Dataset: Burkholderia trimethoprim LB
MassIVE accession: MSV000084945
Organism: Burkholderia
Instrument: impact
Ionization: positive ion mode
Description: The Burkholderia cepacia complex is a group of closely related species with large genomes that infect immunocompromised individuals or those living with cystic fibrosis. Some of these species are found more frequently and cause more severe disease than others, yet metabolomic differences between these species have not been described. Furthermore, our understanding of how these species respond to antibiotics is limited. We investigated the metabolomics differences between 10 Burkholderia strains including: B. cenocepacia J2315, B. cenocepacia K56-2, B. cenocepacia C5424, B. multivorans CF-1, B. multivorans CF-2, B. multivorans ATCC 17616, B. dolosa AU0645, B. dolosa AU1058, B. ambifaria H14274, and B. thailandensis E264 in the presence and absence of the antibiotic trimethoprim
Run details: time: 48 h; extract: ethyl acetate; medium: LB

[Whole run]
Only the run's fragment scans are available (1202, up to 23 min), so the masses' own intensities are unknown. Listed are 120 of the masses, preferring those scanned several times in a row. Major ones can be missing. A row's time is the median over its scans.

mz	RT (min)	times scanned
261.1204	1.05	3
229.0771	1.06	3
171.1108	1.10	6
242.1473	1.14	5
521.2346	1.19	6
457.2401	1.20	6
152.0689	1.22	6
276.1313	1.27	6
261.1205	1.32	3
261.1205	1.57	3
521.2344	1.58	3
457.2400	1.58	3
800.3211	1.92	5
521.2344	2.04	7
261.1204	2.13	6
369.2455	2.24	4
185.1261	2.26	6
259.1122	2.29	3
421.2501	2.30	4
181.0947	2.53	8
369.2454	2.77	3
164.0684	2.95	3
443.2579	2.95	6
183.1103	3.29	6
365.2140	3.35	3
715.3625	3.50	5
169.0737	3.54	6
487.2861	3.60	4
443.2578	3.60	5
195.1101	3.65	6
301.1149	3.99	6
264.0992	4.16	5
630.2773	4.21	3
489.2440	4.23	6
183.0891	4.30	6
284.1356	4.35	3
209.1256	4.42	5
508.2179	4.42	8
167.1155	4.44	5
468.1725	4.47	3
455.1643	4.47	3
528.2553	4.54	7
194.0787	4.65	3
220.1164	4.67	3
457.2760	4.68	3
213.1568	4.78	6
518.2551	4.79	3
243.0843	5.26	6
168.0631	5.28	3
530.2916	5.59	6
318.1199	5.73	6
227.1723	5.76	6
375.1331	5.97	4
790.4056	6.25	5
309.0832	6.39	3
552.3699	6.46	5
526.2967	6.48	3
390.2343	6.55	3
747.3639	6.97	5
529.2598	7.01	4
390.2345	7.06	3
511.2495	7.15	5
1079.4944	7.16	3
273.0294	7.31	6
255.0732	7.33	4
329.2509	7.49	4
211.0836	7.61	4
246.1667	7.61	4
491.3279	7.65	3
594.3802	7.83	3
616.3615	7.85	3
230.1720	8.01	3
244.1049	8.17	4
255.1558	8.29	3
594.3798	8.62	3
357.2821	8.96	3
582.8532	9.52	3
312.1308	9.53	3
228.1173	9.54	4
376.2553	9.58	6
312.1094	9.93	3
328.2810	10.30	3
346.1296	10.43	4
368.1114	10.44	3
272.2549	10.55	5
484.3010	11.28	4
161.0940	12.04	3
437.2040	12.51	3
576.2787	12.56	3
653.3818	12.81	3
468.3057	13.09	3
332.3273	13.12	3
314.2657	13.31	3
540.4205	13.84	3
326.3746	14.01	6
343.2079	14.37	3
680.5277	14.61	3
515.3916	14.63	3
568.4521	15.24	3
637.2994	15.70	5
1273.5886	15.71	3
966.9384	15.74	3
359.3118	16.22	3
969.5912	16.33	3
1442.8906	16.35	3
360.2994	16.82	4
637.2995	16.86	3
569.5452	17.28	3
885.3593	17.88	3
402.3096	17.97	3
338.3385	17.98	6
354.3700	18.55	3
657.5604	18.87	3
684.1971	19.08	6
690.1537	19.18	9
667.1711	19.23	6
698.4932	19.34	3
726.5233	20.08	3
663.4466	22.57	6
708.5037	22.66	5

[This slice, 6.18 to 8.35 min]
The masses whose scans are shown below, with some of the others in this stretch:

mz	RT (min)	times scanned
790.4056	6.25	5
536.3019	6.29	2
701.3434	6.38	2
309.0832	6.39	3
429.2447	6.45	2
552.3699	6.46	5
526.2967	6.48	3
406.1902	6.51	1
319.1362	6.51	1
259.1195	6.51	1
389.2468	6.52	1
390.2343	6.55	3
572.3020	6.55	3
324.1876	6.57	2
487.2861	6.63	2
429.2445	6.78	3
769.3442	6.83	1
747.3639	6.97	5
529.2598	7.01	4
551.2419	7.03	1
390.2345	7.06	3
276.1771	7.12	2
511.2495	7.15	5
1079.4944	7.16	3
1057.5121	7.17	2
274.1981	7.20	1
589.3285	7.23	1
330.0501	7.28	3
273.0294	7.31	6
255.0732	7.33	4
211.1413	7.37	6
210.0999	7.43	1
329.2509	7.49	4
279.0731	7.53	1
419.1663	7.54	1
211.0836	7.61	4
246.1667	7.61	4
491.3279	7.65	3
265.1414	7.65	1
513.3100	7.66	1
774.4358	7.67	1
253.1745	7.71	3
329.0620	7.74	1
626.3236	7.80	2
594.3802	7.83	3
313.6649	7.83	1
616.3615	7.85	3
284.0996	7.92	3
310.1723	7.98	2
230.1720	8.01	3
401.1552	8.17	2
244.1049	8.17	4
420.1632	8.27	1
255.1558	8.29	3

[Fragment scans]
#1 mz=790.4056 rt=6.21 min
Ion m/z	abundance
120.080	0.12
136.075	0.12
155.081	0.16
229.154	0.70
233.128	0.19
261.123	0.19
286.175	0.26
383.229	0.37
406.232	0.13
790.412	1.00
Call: Likely CCC(C)C(NC(=O)C1CCCN1C(=O)CNC(=O)C1CCCN1C(=O)C(Cc1ccccc1)NC(=O)C1CCCN1C(=O)C(N)Cc1ccc(O)cc1)C(=O)O or a close isomer (C41H55N7O9, [M+H]+). Confidence 0.73.
Fragment ions:
120.080: C8H10N+
136.075: C8H10NO+
155.081: C7H11N2O2+
229.154: C11H21N2O3+
233.128: C13H17N2O2+
261.123: C14H17N2O3+
790.412: C41H56N7O9+ (precursor)

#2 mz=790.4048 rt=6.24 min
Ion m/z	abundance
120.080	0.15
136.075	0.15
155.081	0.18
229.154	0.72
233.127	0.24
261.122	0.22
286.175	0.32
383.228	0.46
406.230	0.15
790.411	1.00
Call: Likely CCC(C)C(NC(=O)C1CCCN1C(=O)CNC(=O)C1CCCN1C(=O)C(Cc1ccccc1)NC(=O)C1CCCN1C(=O)C(N)Cc1ccc(O)cc1)C(=O)O or a close isomer (C41H55N7O9, [M+H]+). Confidence 0.73.
Fragment ions:
120.080: C8H10N+
136.075: C8H10NO+
155.081: C7H11N2O2+
229.154: C11H21N2O3+
233.127: C13H17N2O2+
261.122: C14H17N2O3+
790.411: C41H56N7O9+ (precursor)

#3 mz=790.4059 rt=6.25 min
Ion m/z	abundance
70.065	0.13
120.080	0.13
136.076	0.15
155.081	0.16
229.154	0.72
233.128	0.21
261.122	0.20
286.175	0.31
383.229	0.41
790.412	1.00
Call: Likely CCC(C)C(NC(=O)C1CCCN1C(=O)CNC(=O)C1CCCN1C(=O)C(Cc1ccccc1)NC(=O)C1CCCN1C(=O)C(N)Cc1ccc(O)cc1)C(=O)O or a close isomer (C41H55N7O9, [M+H]+). Confidence 0.73.
Fragment ions:
70.065: C4H8N+
120.080: C8H10N+
136.076: C8H10NO+
155.081: C7H11N2O2+
229.154: C11H21N2O3+
233.128: C13H17N2O2+
261.122: C14H17N2O3+
790.412: C41H56N7O9+ (precursor)

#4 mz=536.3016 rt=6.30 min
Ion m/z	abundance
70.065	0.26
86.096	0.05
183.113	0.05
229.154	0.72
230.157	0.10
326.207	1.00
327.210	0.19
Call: Ion formula probably C26H42N5O7+. Confidence 0.66.
Fragment ions:
70.065: C4H8N+
86.096: C5H12N+
183.113: C9H15N2O2+
229.154: C11H21N2O3+
326.207: C16H28N3O4+

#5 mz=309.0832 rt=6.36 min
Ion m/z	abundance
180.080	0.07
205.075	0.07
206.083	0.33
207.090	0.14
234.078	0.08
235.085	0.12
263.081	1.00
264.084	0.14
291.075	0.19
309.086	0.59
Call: Likely Flazin, O=C(O)c1cc2c([nH]c3ccccc32)c(-c2ccc(CO)o2)n1 (C17H12N2O4, [M+H]+). Confidence 0.81.
Candidates for C17H12N2O4 [M+H]+, with the chance of each:
81% Flazin, O=C(O)c1cc2c([nH]c3ccccc32)c(-c2ccc(CO)o2)n1
19% something else
Fragment ions:
180.080: C13H10N+
205.075: C14H9N2+
207.090: C14H11N2+
235.085: C15H11N2O+ (C2H2O3 lost)
263.081: C16H11N2O2+ (CH2O2 lost)
291.075: C17H11N2O3+ (H2O lost)
309.086: C17H13N2O4+ (precursor)

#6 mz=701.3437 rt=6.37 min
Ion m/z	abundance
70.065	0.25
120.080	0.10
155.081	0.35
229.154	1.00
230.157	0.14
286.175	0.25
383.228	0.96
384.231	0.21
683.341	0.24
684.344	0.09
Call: By mass alone: 120.080 C8H10N+, 70.065 C4H8N+.

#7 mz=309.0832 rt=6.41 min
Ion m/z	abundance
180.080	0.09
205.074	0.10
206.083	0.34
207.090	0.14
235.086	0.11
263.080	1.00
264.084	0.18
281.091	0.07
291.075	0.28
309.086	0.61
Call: Likely Flazin, O=C(O)c1cc2c([nH]c3ccccc32)c(-c2ccc(CO)o2)n1 (C17H12N2O4, [M+H]+). Confidence 0.81.
Candidates for C17H12N2O4 [M+H]+, with the chance of each:
81% Flazin, O=C(O)c1cc2c([nH]c3ccccc32)c(-c2ccc(CO)o2)n1
19% something else
Fragment ions:
180.080: C13H10N+
205.074: C14H9N2+
207.090: C14H11N2+
235.086: C15H11N2O+ (C2H2O3 lost)
263.080: C16H11N2O2+ (CH2O2 lost)
281.091: C16H13N2O3+ (CO lost)
291.075: C17H11N2O3+ (H2O lost)
309.086: C17H13N2O4+ (precursor)

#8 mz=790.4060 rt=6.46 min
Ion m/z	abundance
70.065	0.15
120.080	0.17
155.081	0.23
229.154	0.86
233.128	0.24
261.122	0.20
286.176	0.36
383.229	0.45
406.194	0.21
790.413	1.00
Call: Likely CCC(C)C(NC(=O)C1CCCN1C(=O)CNC(=O)C1CCCN1C(=O)C(Cc1ccccc1)NC(=O)C1CCCN1C(=O)C(N)Cc1ccc(O)cc1)C(=O)O or a close isomer (C41H55N7O9, [M+H]+). Confidence 0.73.
Fragment ions:
70.065: C4H8N+
120.080: C8H10N+
155.081: C7H11N2O2+
229.154: C11H21N2O3+
233.128: C13H17N2O2+
261.122: C14H17N2O3+
790.413: C41H56N7O9+ (precursor)

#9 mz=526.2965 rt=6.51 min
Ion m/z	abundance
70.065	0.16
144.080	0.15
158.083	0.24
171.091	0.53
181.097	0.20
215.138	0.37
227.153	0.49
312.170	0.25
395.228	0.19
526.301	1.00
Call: Ion formula probably C28H40N5O5+. Confidence 0.66.
Candidates for C28H39N5O5 [M+H]+, with the chance of each:
11% CC(C)CC1NC(C(=O)NCC(=O)N2CCCC2C(=O)NC(C(=O)O)C(C)C)Cc2c[nH]c3cccc1c23 (in silico)
89% something else
Fragment ions:
70.065: C4H8N+
144.080: C10H10N+
171.091: C11H11N2+
181.097: C9H13N2O2+
215.138: C10H19N2O3+
227.153: C15H19N2+
312.170: C18H22N3O2+
395.228: C19H31N4O5+
526.301: C28H40N5O5+ (precursor)

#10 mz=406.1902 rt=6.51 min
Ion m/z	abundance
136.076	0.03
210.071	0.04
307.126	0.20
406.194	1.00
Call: Ion C18H29N3NaO6+, likely [M+Na]+ of C18H29N3O6; structure open. This scan alone may not settle the call. Confidence 0.82.
Fragment ions:
136.076: C8H10NO+
210.071: C5H12N3O6+
406.194: C18H29N3NaO6+ (precursor)

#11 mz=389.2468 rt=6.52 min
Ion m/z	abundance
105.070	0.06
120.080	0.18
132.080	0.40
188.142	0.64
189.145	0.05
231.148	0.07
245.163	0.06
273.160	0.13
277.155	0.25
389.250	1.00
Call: By mass alone: 105.070 C8H9+.

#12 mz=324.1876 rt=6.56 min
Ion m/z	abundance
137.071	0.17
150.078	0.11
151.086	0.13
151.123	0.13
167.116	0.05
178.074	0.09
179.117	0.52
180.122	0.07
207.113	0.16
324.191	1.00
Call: Ion C16H26N3O4+, likely [M+H]+ of C16H25N3O4; structure open. Confidence 0.89. Class: Carboxylic acids and derivatives.
Fragment ions:
137.071: C7H9N2O+
151.086: C8H11N2O+
151.123: C9H15N2+
179.117: C10H15N2O+
207.113: C11H15N2O2+
324.191: C16H26N3O4+ (precursor)

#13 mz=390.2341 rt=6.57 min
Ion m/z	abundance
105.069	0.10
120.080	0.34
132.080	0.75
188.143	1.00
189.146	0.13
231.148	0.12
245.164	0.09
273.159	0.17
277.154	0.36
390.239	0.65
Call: Ion formula probably C21H32N3O4+. Confidence 0.78.
Fragment ions:
105.069: C8H9+
120.080: C8H10N+
132.080: C9H10N+
188.143: C13H18N+
231.148: C14H19N2O+
245.164: C15H21N2O+
273.159: C16H21N2O2+
277.154: C15H21N2O3+
390.239: C21H32N3O4+ (precursor)

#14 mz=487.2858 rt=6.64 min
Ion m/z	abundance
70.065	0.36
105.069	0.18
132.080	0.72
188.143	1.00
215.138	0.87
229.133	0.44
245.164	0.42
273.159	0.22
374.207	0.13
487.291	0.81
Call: Ion C26H39N4O5+, likely [M+H]+ of C26H38N4O5; structure open. Confidence 0.76.
Fragment ions:
70.065: C4H8N+
105.069: C8H9+
132.080: C9H10N+
188.143: C13H18N+
215.138: C10H19N2O3+
229.133: C14H17N2O+
245.164: C15H21N2O+
273.159: C16H21N2O2+
374.207: C20H28N3O4+
487.291: C26H39N4O5+ (precursor)

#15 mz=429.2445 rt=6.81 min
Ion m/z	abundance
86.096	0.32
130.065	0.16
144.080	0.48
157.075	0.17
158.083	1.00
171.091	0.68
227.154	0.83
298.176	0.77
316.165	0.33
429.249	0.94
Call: Ion C23H33N4O4+, likely [M+H]+ of C23H32N4O4; structure open. Confidence 0.85.
Fragment ions:
86.096: C5H12N+
130.065: C9H8N+
144.080: C10H10N+
157.075: C10H9N2+
171.091: C11H11N2+
227.154: C15H19N2+
298.176: C14H24N3O4+
316.165: C17H22N3O3+
429.249: C23H33N4O4+ (precursor)

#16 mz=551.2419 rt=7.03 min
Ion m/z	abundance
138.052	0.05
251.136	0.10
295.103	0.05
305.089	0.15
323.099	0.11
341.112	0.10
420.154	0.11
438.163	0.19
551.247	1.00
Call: Ion C27H36N4NaO7+, likely [M+Na]+ of C27H36N4O7; structure open. This scan alone may not settle the call. Confidence 0.70.

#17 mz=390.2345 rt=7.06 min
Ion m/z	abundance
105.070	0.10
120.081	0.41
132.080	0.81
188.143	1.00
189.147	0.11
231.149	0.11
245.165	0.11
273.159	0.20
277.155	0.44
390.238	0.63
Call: Ion formula probably C21H32N3O4+. Confidence 0.78.
Fragment ions:
105.070: C8H9+
120.081: C8H10N+
132.080: C9H10N+
188.143: C13H18N+
231.149: C14H19N2O+
245.165: C15H21N2O+
273.159: C16H21N2O2+
277.155: C15H21N2O3+
390.238: C21H32N3O4+ (precursor)

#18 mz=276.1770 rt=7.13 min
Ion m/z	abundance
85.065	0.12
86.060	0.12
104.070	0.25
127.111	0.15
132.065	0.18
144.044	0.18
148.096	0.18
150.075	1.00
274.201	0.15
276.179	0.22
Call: Unassigned.

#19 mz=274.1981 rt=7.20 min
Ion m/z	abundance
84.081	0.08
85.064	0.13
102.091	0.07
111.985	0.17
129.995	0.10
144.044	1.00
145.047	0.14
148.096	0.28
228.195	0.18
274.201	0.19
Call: By mass alone: 148.096 C6H14NO3+.

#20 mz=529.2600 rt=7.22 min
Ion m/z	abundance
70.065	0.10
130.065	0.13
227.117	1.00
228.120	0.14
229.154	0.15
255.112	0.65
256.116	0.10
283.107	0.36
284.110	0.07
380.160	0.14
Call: Appears at about the same time as scan 16, and the two masses fit one molecule, C27H36N4O7, as [M+Na]+ there and [M+H]+ here. That would make the ion C27H37N4O7+.
Fragment ions:
70.065: C4H8N+
130.065: C9H8N+
227.117: C14H15N2O+
229.154: C11H21N2O3+
255.112: C15H15N2O2+
283.107: C16H15N2O3+
380.160: C21H22N3O4+

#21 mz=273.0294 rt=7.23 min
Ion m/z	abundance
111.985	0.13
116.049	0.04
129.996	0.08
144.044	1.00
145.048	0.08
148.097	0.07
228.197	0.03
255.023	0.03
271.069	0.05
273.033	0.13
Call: Likely Indolokine A5, O=C(O)c1csc(C(=O)c2c[nH]c3ccccc23)n1 (C13H8N2O3S, [M+H]+). Confidence 0.74. Class: Indoles and derivatives.
Candidates for C13H8N2O3S [M+H]+, with the chance of each:
74% Indolokine A5, O=C(O)c1csc(C(=O)c2c[nH]c3ccccc23)n1
3% 1H-indole-3-carbonyl 1,3-thiazole-4-carboxylate, O=C(OC(=O)c1c[nH]c2ccccc12)c1cscn1
23% something else
Fragment ions:
111.985: C4H2NOS+
116.049: C8H6N+ (*c1c[nH]c2ccccc12)
129.996: C4H4NO2S+ (*c1nc(C(=O)O)cs1)
144.044: C9H6NO+ (*C(=O)c1c[nH]c2ccccc12)
273.033: C13H9N2O3S+ (precursor)

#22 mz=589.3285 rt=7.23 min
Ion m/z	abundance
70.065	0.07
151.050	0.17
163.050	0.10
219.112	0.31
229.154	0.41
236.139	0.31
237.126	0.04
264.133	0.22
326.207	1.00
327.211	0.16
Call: Ion C29H45N6O7+, likely [M+H]+ of C29H44N6O7; structure open. Confidence 0.86.
Fragment ions:
70.065: C4H8N+
151.050: C7H7N2O2+
163.050: C8H7N2O2+
219.112: C12H15N2O2+
229.154: C11H21N2O3+
236.139: C12H18N3O2+
237.126: C17H17O+
264.133: C13H18N3O3+
326.207: C16H28N3O4+

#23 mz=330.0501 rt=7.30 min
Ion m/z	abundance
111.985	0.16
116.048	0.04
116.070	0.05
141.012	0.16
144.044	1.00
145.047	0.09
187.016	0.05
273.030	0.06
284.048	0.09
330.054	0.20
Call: Ion C15H12N3O4S+, likely [M+H]+ of C15H11N3O4S; structure open. Confidence 0.73.
Candidates for C15H11N3O4S [M+H]+, with the chance of each:
30% Indolokine A3, O=C(O)CNC(=O)c1csc(C(=O)c2c[nH]c3ccccc23)n1
70% something else
Fragment ions:
111.985: C4H2NOS+
141.012: C5H5N2OS+
144.044: C9H6NO+
187.016: C6H7N2O3S+
284.048: C14H10N3O2S+ (CH2O2 lost)
330.054: C15H12N3O4S+ (precursor)

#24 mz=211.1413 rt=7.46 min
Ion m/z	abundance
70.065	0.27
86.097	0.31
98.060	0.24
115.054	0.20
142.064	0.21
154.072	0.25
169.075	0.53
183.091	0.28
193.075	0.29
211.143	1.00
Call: Composition C11H19N2O2+; not identified further.

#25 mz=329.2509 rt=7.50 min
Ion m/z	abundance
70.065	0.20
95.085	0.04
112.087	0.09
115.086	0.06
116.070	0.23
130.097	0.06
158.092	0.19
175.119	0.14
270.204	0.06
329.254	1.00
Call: Tentatively C10:0 N-Acyl Arginine, CCCCCCCCCC(=O)NC(CCCNC(=N)N)C(=O)O or a related isomer (C16H32N4O3, [M+H]+). This structure is predicted, not taken from a compound database. Confidence 0.80. Class: Carboxylic acids and derivatives.
Fragment ions:
70.065: C4H8N+
95.085: C7H11+
112.087: C5H10N3+
115.086: C5H11N2O+
116.070: C5H10NO2+
130.097: C5H12N3O+
158.092: C6H12N3O2+
175.119: C6H15N4O2+
329.254: C16H33N4O3+ (precursor)

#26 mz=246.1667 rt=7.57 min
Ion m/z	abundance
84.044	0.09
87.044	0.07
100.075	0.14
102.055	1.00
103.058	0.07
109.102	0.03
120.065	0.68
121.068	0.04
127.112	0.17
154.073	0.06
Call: Composition C12H24NO4+; not identified further. Confidence 1.00.
Fragment ions:
84.044: C4H6NO+
87.044: C4H7O2+
100.075: C5H10NO+
102.055: C4H8NO2+
120.065: C4H10NO3+
127.112: C8H15O+

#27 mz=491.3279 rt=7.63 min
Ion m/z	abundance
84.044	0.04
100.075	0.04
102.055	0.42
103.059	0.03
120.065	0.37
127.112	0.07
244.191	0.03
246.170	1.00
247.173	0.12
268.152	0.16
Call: Composition C24H47N2O8+; not identified further. Confidence 0.98.
Fragment ions:
100.075: C5H10NO+
102.055: C4H8NO2+
120.065: C4H10NO3+
127.112: C8H15O+
246.170: C12H24NO4+

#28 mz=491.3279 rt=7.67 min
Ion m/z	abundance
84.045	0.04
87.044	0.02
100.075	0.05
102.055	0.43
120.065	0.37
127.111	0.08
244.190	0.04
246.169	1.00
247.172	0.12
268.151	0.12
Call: Composition C24H47N2O8+; not identified further. Confidence 0.98.
Fragment ions:
100.075: C5H10NO+
102.055: C4H8NO2+
120.065: C4H10NO3+
127.111: C8H15O+
244.190: C13H26NO3+
246.169: C12H24NO4+

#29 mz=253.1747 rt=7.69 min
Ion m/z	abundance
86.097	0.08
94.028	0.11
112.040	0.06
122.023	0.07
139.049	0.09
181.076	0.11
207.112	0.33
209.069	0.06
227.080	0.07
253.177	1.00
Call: By mass alone: 86.097 C5H12N+.

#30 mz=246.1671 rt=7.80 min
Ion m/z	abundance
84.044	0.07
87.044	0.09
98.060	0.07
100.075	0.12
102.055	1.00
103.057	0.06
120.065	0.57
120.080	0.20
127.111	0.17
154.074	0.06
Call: Composition C12H24NO4+; not identified further. Confidence 1.00.
Fragment ions:
84.044: C4H6NO+
87.044: C4H7O2+
98.060: C5H8NO+
100.075: C5H10NO+
102.055: C4H8NO2+
120.065: C4H10NO3+
120.080: C8H10N+
127.111: C8H15O+

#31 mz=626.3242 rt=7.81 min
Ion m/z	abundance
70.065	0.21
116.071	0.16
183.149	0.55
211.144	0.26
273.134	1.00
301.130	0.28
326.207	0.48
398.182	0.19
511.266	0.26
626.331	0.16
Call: Ion C31H44N7O7+, likely [M+H]+ of C31H43N7O7; structure open. Confidence 0.81.
Fragment ions:
70.065: C4H8N+
116.071: C5H10NO2+
183.149: C10H19N2O+
211.144: C11H19N2O2+
398.182: C20H24N5O4+
626.331: C31H44N7O7+ (precursor)

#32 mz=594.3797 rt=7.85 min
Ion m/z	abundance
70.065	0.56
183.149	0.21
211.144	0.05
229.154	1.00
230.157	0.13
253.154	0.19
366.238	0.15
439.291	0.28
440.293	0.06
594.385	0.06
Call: Ion C30H52N5O7+, likely [M+H]+ of C30H51N5O7; structure open. Confidence 0.88.
Fragment ions:
70.065: C4H8N+
183.149: C10H19N2O+
211.144: C11H19N2O2+
229.154: C11H21N2O3+
253.154: C13H21N2O3+
366.238: C19H32N3O4+
439.291: C22H39N4O5+
594.385: C30H52N5O7+ (precursor)

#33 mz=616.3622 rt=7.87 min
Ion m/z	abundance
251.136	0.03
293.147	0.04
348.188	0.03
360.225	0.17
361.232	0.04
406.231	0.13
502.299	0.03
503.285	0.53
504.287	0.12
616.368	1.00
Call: Comes out with scan 32, and the two masses fit one molecule, C30H51N5O7, as [M+H]+ there and [M+Na]+ here. The ion is then C30H51N5NaO7+.

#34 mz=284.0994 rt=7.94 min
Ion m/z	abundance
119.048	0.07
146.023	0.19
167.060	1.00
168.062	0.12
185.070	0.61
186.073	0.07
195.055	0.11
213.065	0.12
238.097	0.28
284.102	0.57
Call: [M+H]+ of C15H13N3O3; best candidate, uncertain: 2-(9H-pyrido[3,4-b]indole-3-carbonylamino)propanoic acid, CC(NC(=O)c1cc2c(cn1)[nH]c1ccccc12)C(=O)O. Confidence 0.51. Class: Indoles and derivatives.
Candidates for C15H13N3O3 [M+H]+, with the chance of each:
51% 2-(9H-pyrido[3,4-b]indole-3-carbonylamino)propanoic acid, CC(NC(=O)c1cc2c(cn1)[nH]c1ccccc12)C(=O)O
8% CC(NC(=O)c1nccc2c1[nH]c1ccccc12)C(=O)O (in silico)
41% something else
Fragment ions:
119.048: C8H7O+
167.060: C11H7N2+
185.070: C11H9N2O+ (C4H5NO2 lost)
195.055: C12H7N2O+ (C3H7NO2 lost)
213.065: C12H9N2O2+ (C3H5NO lost)
238.097: C14H12N3O+ (CH2O2 lost)
284.102: C15H14N3O3+ (precursor)

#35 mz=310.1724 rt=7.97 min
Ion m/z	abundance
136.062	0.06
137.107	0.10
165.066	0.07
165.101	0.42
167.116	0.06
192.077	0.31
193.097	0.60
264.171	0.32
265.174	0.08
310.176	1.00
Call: Ion C15H24N3O4+, likely [M+H]+ of C15H23N3O4; structure open. Confidence 0.99. Class: Carboxylic acids and derivatives.
Fragment ions:
137.107: C8H13N2+
165.066: C8H9N2O2+
165.101: C9H13N2O+
192.077: C9H10N3O2+
193.097: C10H13N2O2+
264.171: C14H22N3O2+ (CH2O2 lost)
310.176: C15H24N3O4+ (precursor)

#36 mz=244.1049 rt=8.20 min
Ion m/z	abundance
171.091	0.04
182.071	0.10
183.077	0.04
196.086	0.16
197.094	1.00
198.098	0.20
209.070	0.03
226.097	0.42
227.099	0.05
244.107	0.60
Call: Ion C13H14N3O2+, likely [M+H]+ of C13H13N3O2; structure open. Confidence 0.79.
Fragment ions:
171.091: C11H11N2+ (C2H3NO2 lost)
182.071: C11H8N3+ (C2H6O2 lost)
196.086: C12H10N3+ (CH4O2 lost)
226.097: C13H12N3O+ (H2O lost)
244.107: C13H14N3O2+ (precursor)

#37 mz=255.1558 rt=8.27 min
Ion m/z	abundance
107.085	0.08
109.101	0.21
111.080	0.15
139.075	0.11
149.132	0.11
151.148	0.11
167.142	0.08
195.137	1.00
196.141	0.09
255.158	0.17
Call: Composition C14H23O4+; not identified further. Confidence 0.99.
Fragment ions:
107.085: C8H11+
109.101: C8H13+
111.080: C7H11O+
139.075: C8H11O2+
149.132: C11H17+
151.148: C11H19+
167.142: C11H19O+ (C3H4O3 lost)
195.137: C12H19O2+ (C2H4O2 lost)
255.158: C14H23O4+ (precursor)

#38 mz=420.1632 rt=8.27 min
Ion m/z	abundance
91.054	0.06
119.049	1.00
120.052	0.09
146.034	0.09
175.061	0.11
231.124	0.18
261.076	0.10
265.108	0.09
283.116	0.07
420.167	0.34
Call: By mass alone: 91.054 C7H7+. Candidate ion formulas, none certain: C16H26N3O10+, score 0.11.

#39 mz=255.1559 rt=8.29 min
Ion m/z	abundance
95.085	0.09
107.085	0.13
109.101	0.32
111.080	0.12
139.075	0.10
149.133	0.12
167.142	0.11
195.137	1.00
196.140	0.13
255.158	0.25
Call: Composition C14H23O4+; not identified further. Confidence 0.99.
Fragment ions:
95.085: C7H11+
107.085: C8H11+
109.101: C8H13+
111.080: C7H11O+
139.075: C8H11O2+
149.133: C11H17+
167.142: C11H19O+ (C3H4O3 lost)
195.137: C12H19O2+ (C2H4O2 lost)
255.158: C14H23O4+ (precursor)

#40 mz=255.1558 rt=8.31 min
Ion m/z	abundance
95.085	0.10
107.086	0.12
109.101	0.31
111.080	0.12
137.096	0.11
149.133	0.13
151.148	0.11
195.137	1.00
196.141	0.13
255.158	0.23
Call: Ion C14H23O4+, likely [M+H]+ of C14H22O4; structure open. Confidence 0.89.
Fragment ions:
95.085: C7H11+
107.086: C8H11+
109.101: C8H13+
111.080: C7H11O+
137.096: C9H13O+
149.133: C11H17+
151.148: C11H19+
195.137: C12H19O2+ (C2H4O2 lost)
255.158: C14H23O4+ (precursor)

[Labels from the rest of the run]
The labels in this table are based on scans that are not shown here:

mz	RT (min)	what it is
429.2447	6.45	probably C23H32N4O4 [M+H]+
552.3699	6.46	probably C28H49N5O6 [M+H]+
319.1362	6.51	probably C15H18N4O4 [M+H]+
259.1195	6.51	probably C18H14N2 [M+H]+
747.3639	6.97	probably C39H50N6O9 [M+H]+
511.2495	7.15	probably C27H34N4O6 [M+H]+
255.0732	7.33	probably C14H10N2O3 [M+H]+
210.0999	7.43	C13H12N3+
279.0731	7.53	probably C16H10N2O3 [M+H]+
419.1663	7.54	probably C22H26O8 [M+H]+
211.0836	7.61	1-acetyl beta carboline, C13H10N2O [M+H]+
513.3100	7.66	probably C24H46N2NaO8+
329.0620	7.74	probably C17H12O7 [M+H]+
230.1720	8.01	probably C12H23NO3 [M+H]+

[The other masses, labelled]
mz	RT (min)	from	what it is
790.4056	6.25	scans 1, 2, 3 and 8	likely CCC(C)C(NC(=O)C1CCCN1C(=O)CNC(=O)C1CCCN1C(=O)C(Cc1ccccc1)NC(=O)C1CCCN1C(=O)C(N)Cc1ccc(O)cc1)C(=O)O or an isomer, C41H55N7O9 [M+H]+
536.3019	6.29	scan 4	tentatively C26H42N5O7+
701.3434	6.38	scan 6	unknown
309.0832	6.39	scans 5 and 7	likely Flazin, C17H12N2O4 [M+H]+
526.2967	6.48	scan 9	tentatively C28H40N5O5+
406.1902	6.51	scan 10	probably C18H29N3O6 [M+Na]+
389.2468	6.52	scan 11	unknown
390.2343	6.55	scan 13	tentatively C21H32N3O4+
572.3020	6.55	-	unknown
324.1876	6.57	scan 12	probably C16H25N3O4 [M+H]+
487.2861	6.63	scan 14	probably C26H38N4O5 [M+H]+
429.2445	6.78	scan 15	probably C23H32N4O4 [M+H]+
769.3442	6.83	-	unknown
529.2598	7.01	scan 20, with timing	probably [M+H]+ of the molecule that gives 551.2419 (C27H36N4O7)
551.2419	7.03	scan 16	probably C27H36N4O7 [M+Na]+
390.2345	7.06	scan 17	tentatively C21H32N3O4+
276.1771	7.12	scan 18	unknown
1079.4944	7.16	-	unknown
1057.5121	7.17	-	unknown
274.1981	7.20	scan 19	unknown
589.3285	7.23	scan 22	probably C29H44N6O7 [M+H]+
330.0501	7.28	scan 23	probably C15H11N3O4S [M+H]+
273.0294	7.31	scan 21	likely Indolokine A5, C13H8N2O3S [M+H]+
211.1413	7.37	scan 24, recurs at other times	probably C11H19N2O2+ (perhaps background, or a peak's tail)
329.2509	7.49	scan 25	tentatively C10:0 N-Acyl Arginine or an isomer, C16H32N4O3 [M+H]+
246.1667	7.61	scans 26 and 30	C12H24NO4+
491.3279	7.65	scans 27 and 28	C24H47N2O8+
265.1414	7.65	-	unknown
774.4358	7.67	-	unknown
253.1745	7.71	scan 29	unknown
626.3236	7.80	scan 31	probably C31H43N7O7 [M+H]+
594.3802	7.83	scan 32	probably C30H51N5O7 [M+H]+
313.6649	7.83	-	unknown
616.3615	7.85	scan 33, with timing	probably [M+Na]+ of the molecule that gives 594.3802 (C30H51N5O7)
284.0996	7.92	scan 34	tentatively 2-(9H-pyrido[3,4-b]indole-3-carbonylamino)propanoic acid, C15H13N3O3 [M+H]+
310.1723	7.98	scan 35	probably C15H23N3O4 [M+H]+
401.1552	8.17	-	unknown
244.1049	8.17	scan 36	probably C13H13N3O2 [M+H]+
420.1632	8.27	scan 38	unknown
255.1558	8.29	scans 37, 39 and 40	probably C14H22O4 [M+H]+

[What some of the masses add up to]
- At 7.03 min, 2 masses probably come from one molecule, C27H36N4O7: 551.2419 [M+Na]+ and 529.2598 [M+H]+.
- At 7.83 min, 2 masses probably come from one molecule, C30H51N5O7: 594.3802 [M+H]+ and 616.3615 [M+Na]+.